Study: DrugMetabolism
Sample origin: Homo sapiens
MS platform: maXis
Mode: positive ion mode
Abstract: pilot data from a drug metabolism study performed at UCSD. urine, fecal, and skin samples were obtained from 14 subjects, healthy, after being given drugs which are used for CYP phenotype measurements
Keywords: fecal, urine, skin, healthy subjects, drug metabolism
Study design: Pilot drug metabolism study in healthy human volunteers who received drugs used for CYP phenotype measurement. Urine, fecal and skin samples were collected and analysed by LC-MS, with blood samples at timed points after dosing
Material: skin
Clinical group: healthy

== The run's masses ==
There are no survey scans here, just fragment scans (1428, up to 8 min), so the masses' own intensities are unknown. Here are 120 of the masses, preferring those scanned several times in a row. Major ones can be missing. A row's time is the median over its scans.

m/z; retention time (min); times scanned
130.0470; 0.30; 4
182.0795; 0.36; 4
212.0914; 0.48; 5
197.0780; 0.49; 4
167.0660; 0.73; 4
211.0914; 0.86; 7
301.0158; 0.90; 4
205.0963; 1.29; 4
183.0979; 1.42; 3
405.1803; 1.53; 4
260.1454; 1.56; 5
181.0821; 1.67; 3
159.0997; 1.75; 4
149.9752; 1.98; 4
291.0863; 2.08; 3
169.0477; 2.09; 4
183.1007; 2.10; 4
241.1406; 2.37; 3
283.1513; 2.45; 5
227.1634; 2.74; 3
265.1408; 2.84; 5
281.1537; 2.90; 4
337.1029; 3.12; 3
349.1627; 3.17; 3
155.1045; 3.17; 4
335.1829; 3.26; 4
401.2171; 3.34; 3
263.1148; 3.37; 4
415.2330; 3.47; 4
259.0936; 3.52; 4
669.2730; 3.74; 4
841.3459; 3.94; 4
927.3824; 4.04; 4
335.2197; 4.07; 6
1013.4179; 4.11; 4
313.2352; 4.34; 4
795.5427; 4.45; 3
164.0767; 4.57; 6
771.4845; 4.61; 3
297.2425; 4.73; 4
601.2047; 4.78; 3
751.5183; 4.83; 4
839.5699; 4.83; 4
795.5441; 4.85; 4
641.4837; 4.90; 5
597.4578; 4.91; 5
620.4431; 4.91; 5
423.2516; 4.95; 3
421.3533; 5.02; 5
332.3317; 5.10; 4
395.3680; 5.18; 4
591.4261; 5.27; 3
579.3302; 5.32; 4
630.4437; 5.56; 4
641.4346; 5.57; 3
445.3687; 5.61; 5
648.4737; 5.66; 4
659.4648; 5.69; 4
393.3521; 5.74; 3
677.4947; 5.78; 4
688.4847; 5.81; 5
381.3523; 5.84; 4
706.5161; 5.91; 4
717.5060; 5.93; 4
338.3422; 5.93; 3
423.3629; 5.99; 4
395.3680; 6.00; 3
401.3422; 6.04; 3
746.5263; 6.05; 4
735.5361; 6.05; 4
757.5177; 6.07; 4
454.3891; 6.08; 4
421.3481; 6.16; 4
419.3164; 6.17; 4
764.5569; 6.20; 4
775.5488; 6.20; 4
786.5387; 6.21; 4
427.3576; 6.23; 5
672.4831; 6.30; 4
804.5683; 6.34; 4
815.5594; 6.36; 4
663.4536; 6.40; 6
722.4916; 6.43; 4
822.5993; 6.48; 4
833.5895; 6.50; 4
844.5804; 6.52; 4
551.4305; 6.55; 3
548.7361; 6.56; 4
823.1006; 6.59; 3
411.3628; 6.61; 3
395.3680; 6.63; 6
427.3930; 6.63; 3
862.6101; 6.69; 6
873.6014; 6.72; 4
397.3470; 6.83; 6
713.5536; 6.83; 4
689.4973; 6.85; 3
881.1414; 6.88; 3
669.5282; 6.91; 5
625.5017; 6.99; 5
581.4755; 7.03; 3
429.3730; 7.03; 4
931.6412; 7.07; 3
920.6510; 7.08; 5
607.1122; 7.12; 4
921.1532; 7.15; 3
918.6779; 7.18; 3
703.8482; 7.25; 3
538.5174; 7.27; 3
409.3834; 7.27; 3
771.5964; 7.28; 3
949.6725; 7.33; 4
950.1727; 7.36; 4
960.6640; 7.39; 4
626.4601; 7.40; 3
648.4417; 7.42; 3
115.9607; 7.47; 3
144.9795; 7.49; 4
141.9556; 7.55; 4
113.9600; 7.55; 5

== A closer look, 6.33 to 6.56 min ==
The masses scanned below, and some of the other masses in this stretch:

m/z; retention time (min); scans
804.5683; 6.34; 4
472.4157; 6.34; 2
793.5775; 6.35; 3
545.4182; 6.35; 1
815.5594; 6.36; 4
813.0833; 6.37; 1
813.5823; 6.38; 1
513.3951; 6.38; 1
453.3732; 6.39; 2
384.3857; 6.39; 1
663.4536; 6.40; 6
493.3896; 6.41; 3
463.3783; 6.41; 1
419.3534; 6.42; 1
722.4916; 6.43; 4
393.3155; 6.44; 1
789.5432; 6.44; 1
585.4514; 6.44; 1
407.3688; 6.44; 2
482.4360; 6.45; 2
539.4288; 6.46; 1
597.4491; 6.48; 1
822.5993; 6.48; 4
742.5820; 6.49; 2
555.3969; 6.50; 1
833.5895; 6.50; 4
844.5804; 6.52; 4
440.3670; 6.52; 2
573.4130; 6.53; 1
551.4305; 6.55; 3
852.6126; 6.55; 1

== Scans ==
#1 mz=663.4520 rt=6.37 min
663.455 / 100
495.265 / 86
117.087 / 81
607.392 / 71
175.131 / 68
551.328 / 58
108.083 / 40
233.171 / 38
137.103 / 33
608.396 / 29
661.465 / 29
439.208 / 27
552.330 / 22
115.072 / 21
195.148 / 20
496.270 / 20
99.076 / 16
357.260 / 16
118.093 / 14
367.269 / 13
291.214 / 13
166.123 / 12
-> The ion is C42H64O4P+. This scan alone may not settle the call.

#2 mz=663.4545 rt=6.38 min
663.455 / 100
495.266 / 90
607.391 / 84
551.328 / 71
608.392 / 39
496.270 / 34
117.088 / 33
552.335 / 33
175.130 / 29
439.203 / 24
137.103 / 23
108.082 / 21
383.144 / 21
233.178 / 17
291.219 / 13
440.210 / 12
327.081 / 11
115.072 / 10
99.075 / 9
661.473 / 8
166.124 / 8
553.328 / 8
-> Tentative: Tris(2,4-di-tert-butylphenyl)phosphate (C42H63O4P, [M+H]+), CC(C)(C)c1ccc(OP(=O)(Oc2ccc(C(C)(C)C)cc2C(C)(C)C)Oc2ccc(C(C)(C)C)cc2C(C)(C)C)c(C(C)(C)C)c1, or a close isomer.
Peaks:
- 663.455 precursor
- 607.391 C38H56O4P+
- 551.328 C34H48O4P+
- 495.266 C30H40O4P+
- 439.203 C26H32O4P+

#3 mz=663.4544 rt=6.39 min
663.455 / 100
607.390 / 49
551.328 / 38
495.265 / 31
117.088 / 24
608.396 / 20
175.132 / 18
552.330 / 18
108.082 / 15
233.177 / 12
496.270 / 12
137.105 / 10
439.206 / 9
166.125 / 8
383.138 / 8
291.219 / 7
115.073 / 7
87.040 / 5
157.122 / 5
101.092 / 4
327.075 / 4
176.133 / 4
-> [M+H]+ of C42H63O4P. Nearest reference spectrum Tris(2,4-di-tert-butylphenyl)phosphate, CC(C)(C)c1ccc(OP(=O)(Oc2ccc(C(C)(C)C)cc2C(C)(C)C)Oc2ccc(C(C)(C)C)cc2C(C)(C)C)c(C(C)(C)C)c1; the fit is partial, so an isomer is as likely.
Peaks:
- 663.455 precursor
- 607.390 C38H56O4P+
- 551.328 C34H48O4P+
- 495.265 C30H40O4P+
- 439.206 C26H32O4P+
- 383.138 C22H24O4P+
- 327.075 C18H16O4P+

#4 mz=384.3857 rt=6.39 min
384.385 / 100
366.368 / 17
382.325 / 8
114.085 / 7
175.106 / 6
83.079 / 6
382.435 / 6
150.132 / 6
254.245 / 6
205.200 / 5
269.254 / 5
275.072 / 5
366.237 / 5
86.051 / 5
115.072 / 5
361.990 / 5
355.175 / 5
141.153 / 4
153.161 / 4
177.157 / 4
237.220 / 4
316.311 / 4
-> Best ion formula, uncertain: C24H50NO2+. This scan alone may not settle the call.

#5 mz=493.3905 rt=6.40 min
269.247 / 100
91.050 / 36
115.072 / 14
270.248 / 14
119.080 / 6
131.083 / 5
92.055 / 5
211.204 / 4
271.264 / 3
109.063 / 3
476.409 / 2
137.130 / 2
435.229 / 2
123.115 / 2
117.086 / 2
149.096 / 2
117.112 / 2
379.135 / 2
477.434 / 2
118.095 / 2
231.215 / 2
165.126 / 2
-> Likely formula C30H52O5 ([M+H]+, ion C30H53O5+).
Candidates for C30H52O5 [M+H]+, with the chance of each:
- 2-[2-(2-phenylmethoxypropoxy)propoxy]propyl tetradecanoate, CCCCCCCCCCCCCC(=O)OCC(C)OCC(C)OCC(C)OCc1ccccc1 0.48
- other 0.52
Peaks:
- 269.247 C17H33O2+

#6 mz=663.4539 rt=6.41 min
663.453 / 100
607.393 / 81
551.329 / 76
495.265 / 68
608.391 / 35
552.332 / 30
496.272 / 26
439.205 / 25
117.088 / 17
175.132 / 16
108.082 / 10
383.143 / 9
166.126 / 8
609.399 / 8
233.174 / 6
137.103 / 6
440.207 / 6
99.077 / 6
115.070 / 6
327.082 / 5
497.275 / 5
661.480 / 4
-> Level 2: Tris(2,4-di-tert-butylphenyl)phosphate | C42H63O4P | [M+H]+ | CC(C)(C)c1ccc(OP(=O)(Oc2ccc(C(C)(C)C)cc2C(C)(C)C)Oc2ccc(C(C)(C)C)cc2C(C)(C)C)c(C(C)(C)C)c1 No standard was run, so an isomer is possible.
Peaks:
- 663.453 precursor
- 607.393 C38H56O4P+
- 551.329 C34H48O4P+
- 495.265 C30H40O4P+
- 439.205 C26H32O4P+
- 383.143 C22H24O4P+

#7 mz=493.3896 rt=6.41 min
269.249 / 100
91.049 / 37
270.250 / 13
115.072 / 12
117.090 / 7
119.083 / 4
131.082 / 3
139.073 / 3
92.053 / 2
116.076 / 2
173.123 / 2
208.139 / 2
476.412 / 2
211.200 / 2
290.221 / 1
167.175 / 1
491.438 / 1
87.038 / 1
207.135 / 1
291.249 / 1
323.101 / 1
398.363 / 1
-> Best ion formula, uncertain: C30H53O5+.
Peaks:
- 269.249 C17H33O2+
- 117.090 C6H13O2+

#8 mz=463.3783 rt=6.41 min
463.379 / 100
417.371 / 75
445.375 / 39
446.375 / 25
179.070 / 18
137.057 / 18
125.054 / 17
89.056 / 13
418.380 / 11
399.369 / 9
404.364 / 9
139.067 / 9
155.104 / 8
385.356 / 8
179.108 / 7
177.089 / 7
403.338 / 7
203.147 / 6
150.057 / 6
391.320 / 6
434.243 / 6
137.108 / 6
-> Best ion formula, uncertain: C29H51O4+.
Peaks:
- 463.379 precursor
- 417.371 C28H49O2+
- 391.320 C25H43O3+
- 179.070 C10H11O3+
- 177.089 C11H13O2+
- 155.104 C9H15O2+

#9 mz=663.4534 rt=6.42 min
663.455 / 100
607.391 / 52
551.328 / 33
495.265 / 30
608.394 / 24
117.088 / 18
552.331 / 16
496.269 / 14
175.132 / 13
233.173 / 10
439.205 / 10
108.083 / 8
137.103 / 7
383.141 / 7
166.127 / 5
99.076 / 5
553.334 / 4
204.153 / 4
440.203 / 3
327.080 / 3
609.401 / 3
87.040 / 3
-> [M+H]+ of C42H63O4P. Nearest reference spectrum Tris(2,4-di-tert-butylphenyl)phosphate, CC(C)(C)c1ccc(OP(=O)(Oc2ccc(C(C)(C)C)cc2C(C)(C)C)Oc2ccc(C(C)(C)C)cc2C(C)(C)C)c(C(C)(C)C)c1; the fit is partial, so an isomer is as likely.
Peaks:
- 663.455 precursor
- 609.401 C38H58O4P+
- 607.391 C38H56O4P+
- 551.328 C34H48O4P+
- 495.265 C30H40O4P+
- 439.205 C26H32O4P+
- 383.141 C22H24O4P+

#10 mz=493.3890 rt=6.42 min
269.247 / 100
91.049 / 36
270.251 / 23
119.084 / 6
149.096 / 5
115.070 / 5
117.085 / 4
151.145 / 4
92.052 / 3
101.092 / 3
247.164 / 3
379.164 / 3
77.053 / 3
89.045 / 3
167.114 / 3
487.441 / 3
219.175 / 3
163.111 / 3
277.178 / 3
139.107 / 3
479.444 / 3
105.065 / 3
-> Likely formula C30H52O5 ([M+H]+, ion C30H53O5+).
Candidates for C30H52O5 [M+H]+, with the chance of each:
- 2-[2-(2-phenylmethoxypropoxy)propoxy]propyl tetradecanoate, CCCCCCCCCCCCCC(=O)OCC(C)OCC(C)OCC(C)OCc1ccccc1 0.48
- other 0.52
Peaks:
- 269.247 C17H33O2+
- 149.096 C10H13O+
- 119.084 C9H11+

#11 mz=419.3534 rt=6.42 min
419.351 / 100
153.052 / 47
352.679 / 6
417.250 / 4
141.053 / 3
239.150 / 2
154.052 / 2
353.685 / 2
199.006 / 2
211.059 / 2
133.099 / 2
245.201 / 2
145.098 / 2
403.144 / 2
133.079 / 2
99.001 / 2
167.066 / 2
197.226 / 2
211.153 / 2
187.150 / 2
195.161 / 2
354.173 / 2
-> Best ion formula, uncertain: C27H47O3+. This scan alone may not settle the call.

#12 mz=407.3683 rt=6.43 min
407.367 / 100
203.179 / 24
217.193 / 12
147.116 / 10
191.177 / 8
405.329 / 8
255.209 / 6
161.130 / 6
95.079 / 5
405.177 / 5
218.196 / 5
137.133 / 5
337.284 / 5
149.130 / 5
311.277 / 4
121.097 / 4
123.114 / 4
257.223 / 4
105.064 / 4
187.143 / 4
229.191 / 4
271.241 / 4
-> Best ion formula, uncertain: C30H47+.

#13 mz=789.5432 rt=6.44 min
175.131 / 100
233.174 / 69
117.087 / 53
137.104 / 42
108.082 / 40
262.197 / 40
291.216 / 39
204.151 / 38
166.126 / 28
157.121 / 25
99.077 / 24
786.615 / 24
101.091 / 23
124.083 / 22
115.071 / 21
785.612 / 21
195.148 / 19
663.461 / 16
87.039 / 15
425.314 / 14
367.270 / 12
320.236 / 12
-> Best ion formula, uncertain: C46H78O8P+. Another ion of the same compound would help confirm this. Much of the strong signal is not assigned to this ion.

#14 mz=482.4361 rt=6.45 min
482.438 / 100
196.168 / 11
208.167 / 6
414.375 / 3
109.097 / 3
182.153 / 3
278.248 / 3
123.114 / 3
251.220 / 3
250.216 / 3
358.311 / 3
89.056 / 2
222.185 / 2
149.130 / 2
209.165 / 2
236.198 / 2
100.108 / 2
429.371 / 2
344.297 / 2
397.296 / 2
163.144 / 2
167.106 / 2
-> Neutral losses: C5H8 to 414.375. Formula candidates: C33H56NO+ 0.71. The first would be C33H55NO as [M+H]+. Assuming C33H56NO+: assigned ions: 414.375 C28H48NO+, 358.311 C24H40NO+, 344.297 C23H38NO+, 278.248 C18H32NO+, 250.216 C16H28NO+, 236.198 C15H26NO+, 222.185 C14H24NO+, 208.167 C13H22NO+, 196.168 C12H22NO+, 182.153 C11H20NO+. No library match.

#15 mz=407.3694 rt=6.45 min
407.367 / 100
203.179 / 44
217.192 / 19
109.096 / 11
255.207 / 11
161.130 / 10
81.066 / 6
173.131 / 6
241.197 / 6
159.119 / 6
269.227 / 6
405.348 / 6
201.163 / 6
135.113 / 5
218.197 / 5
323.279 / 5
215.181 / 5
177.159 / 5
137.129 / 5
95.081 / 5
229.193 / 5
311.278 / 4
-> The ion is C30H47+. This scan alone may not settle the call.
Peaks:
- 407.367 precursor
- 269.227 C20H29+
- 255.207 C19H27+
- 229.193 C17H25+
- 217.192 C16H25+
- 203.179 C15H23+
- 201.163 C15H21+
- 173.131 C13H17+

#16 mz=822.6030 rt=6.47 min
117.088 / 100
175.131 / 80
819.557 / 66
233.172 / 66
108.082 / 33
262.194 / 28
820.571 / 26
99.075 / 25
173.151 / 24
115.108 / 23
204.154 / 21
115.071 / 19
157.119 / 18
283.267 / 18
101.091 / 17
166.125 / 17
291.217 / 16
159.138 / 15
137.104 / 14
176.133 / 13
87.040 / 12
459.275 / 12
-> Small ions: 108.082 C7H10N+. No formula scored well. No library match.

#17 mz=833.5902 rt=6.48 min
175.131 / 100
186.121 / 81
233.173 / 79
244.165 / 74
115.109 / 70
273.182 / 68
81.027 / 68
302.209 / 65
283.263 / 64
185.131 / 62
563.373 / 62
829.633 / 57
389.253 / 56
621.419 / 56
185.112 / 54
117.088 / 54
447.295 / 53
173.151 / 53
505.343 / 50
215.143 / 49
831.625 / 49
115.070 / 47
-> Tentatively the lipid PC 40:7 (C48H82NO8P, [M+H]+). The selected precursor is its M+1 isotope peak.

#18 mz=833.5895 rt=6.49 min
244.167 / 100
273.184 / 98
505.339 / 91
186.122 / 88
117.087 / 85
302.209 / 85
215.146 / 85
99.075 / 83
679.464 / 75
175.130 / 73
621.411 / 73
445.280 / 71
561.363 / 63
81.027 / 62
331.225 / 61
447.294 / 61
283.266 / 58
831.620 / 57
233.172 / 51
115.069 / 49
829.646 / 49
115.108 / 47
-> Best ion formula, uncertain: C48H83NO8P+. The selected precursor is its M+1 isotope peak.

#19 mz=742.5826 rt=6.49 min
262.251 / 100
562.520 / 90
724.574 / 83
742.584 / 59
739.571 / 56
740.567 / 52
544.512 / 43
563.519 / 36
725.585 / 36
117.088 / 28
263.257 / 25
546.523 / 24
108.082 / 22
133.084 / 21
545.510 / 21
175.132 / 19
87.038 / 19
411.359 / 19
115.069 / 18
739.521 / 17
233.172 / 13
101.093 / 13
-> Likely formula C42H79NO9 ([M+H]+, ion C42H80NO9+). Likely class: Sphingolipids.
Peaks:
- 742.584 precursor
- 724.574 C42H78NO8+
- 563.519 C40H67O+
- 562.520 C36H68NO3+
- 546.523 C36H68NO2+
- 544.512 C36H66NO2+
- 262.251 C18H32N+
- 233.172 C12H25O4+
- 175.132 C9H19O3+
- 108.082 C7H10N+

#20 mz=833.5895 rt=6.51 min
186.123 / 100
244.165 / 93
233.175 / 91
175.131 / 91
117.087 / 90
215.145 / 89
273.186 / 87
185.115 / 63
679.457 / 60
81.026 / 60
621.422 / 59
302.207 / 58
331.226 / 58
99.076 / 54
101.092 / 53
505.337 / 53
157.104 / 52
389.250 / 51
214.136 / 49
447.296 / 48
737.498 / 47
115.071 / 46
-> Tentatively the lipid PC 40:7 (C48H82NO8P, [M+H]+). The selected precursor is its M+1 isotope peak.

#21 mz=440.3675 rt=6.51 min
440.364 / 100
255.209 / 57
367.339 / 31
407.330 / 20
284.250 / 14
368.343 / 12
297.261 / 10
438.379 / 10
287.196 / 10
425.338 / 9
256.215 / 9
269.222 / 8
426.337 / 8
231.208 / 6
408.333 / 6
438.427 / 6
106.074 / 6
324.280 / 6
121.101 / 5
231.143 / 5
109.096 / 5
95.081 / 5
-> Small ions: 121.101 C9H13+. No formula scored well. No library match.

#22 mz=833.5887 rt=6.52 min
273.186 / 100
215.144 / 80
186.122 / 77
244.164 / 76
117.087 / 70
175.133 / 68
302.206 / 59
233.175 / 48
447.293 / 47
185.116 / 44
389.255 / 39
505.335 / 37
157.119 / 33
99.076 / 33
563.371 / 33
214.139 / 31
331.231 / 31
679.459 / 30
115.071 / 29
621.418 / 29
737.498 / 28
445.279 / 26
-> Tentatively the lipid PC 40:7 (C48H82NO8P, [M+H]+). The selected precursor is its M+1 isotope peak.

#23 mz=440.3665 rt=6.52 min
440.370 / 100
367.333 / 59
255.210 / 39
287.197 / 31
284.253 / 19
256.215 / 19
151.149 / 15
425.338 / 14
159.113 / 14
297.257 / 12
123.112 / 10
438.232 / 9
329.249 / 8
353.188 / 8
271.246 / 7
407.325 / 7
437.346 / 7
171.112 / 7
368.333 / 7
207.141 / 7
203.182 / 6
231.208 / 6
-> Small ions: 151.149 C11H19+. No formula scored well. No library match.

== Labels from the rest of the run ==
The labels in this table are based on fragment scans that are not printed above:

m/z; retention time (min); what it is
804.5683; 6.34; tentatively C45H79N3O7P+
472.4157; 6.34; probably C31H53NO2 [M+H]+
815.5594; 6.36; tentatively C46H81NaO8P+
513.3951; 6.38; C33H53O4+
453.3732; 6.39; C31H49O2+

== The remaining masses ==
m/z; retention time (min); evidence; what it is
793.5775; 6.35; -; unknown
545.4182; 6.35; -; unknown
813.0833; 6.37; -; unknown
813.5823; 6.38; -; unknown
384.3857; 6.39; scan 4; tentatively C24H50NO2+
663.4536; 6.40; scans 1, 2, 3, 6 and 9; putatively Tris(2,4-di-tert-butylphenyl)phosphate, C42H63O4P [M+H]+, usually a lab contaminant
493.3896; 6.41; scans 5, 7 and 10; probably C30H52O5 [M+H]+
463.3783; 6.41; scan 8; tentatively C29H51O4+
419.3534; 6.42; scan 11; tentatively C27H47O3+
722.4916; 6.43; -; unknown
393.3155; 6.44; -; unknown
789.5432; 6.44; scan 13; tentatively C46H78O8P+ (the spectrum may be mixed)
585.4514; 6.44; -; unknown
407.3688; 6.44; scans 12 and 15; tentatively C30H47+
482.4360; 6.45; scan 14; unknown
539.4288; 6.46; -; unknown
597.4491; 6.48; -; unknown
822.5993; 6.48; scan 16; unknown
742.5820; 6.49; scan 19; probably C42H79NO9 [M+H]+
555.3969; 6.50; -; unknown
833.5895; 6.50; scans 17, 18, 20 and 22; perhaps an isotope peak of C48H83NO8P+
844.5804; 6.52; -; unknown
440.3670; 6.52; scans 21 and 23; unknown
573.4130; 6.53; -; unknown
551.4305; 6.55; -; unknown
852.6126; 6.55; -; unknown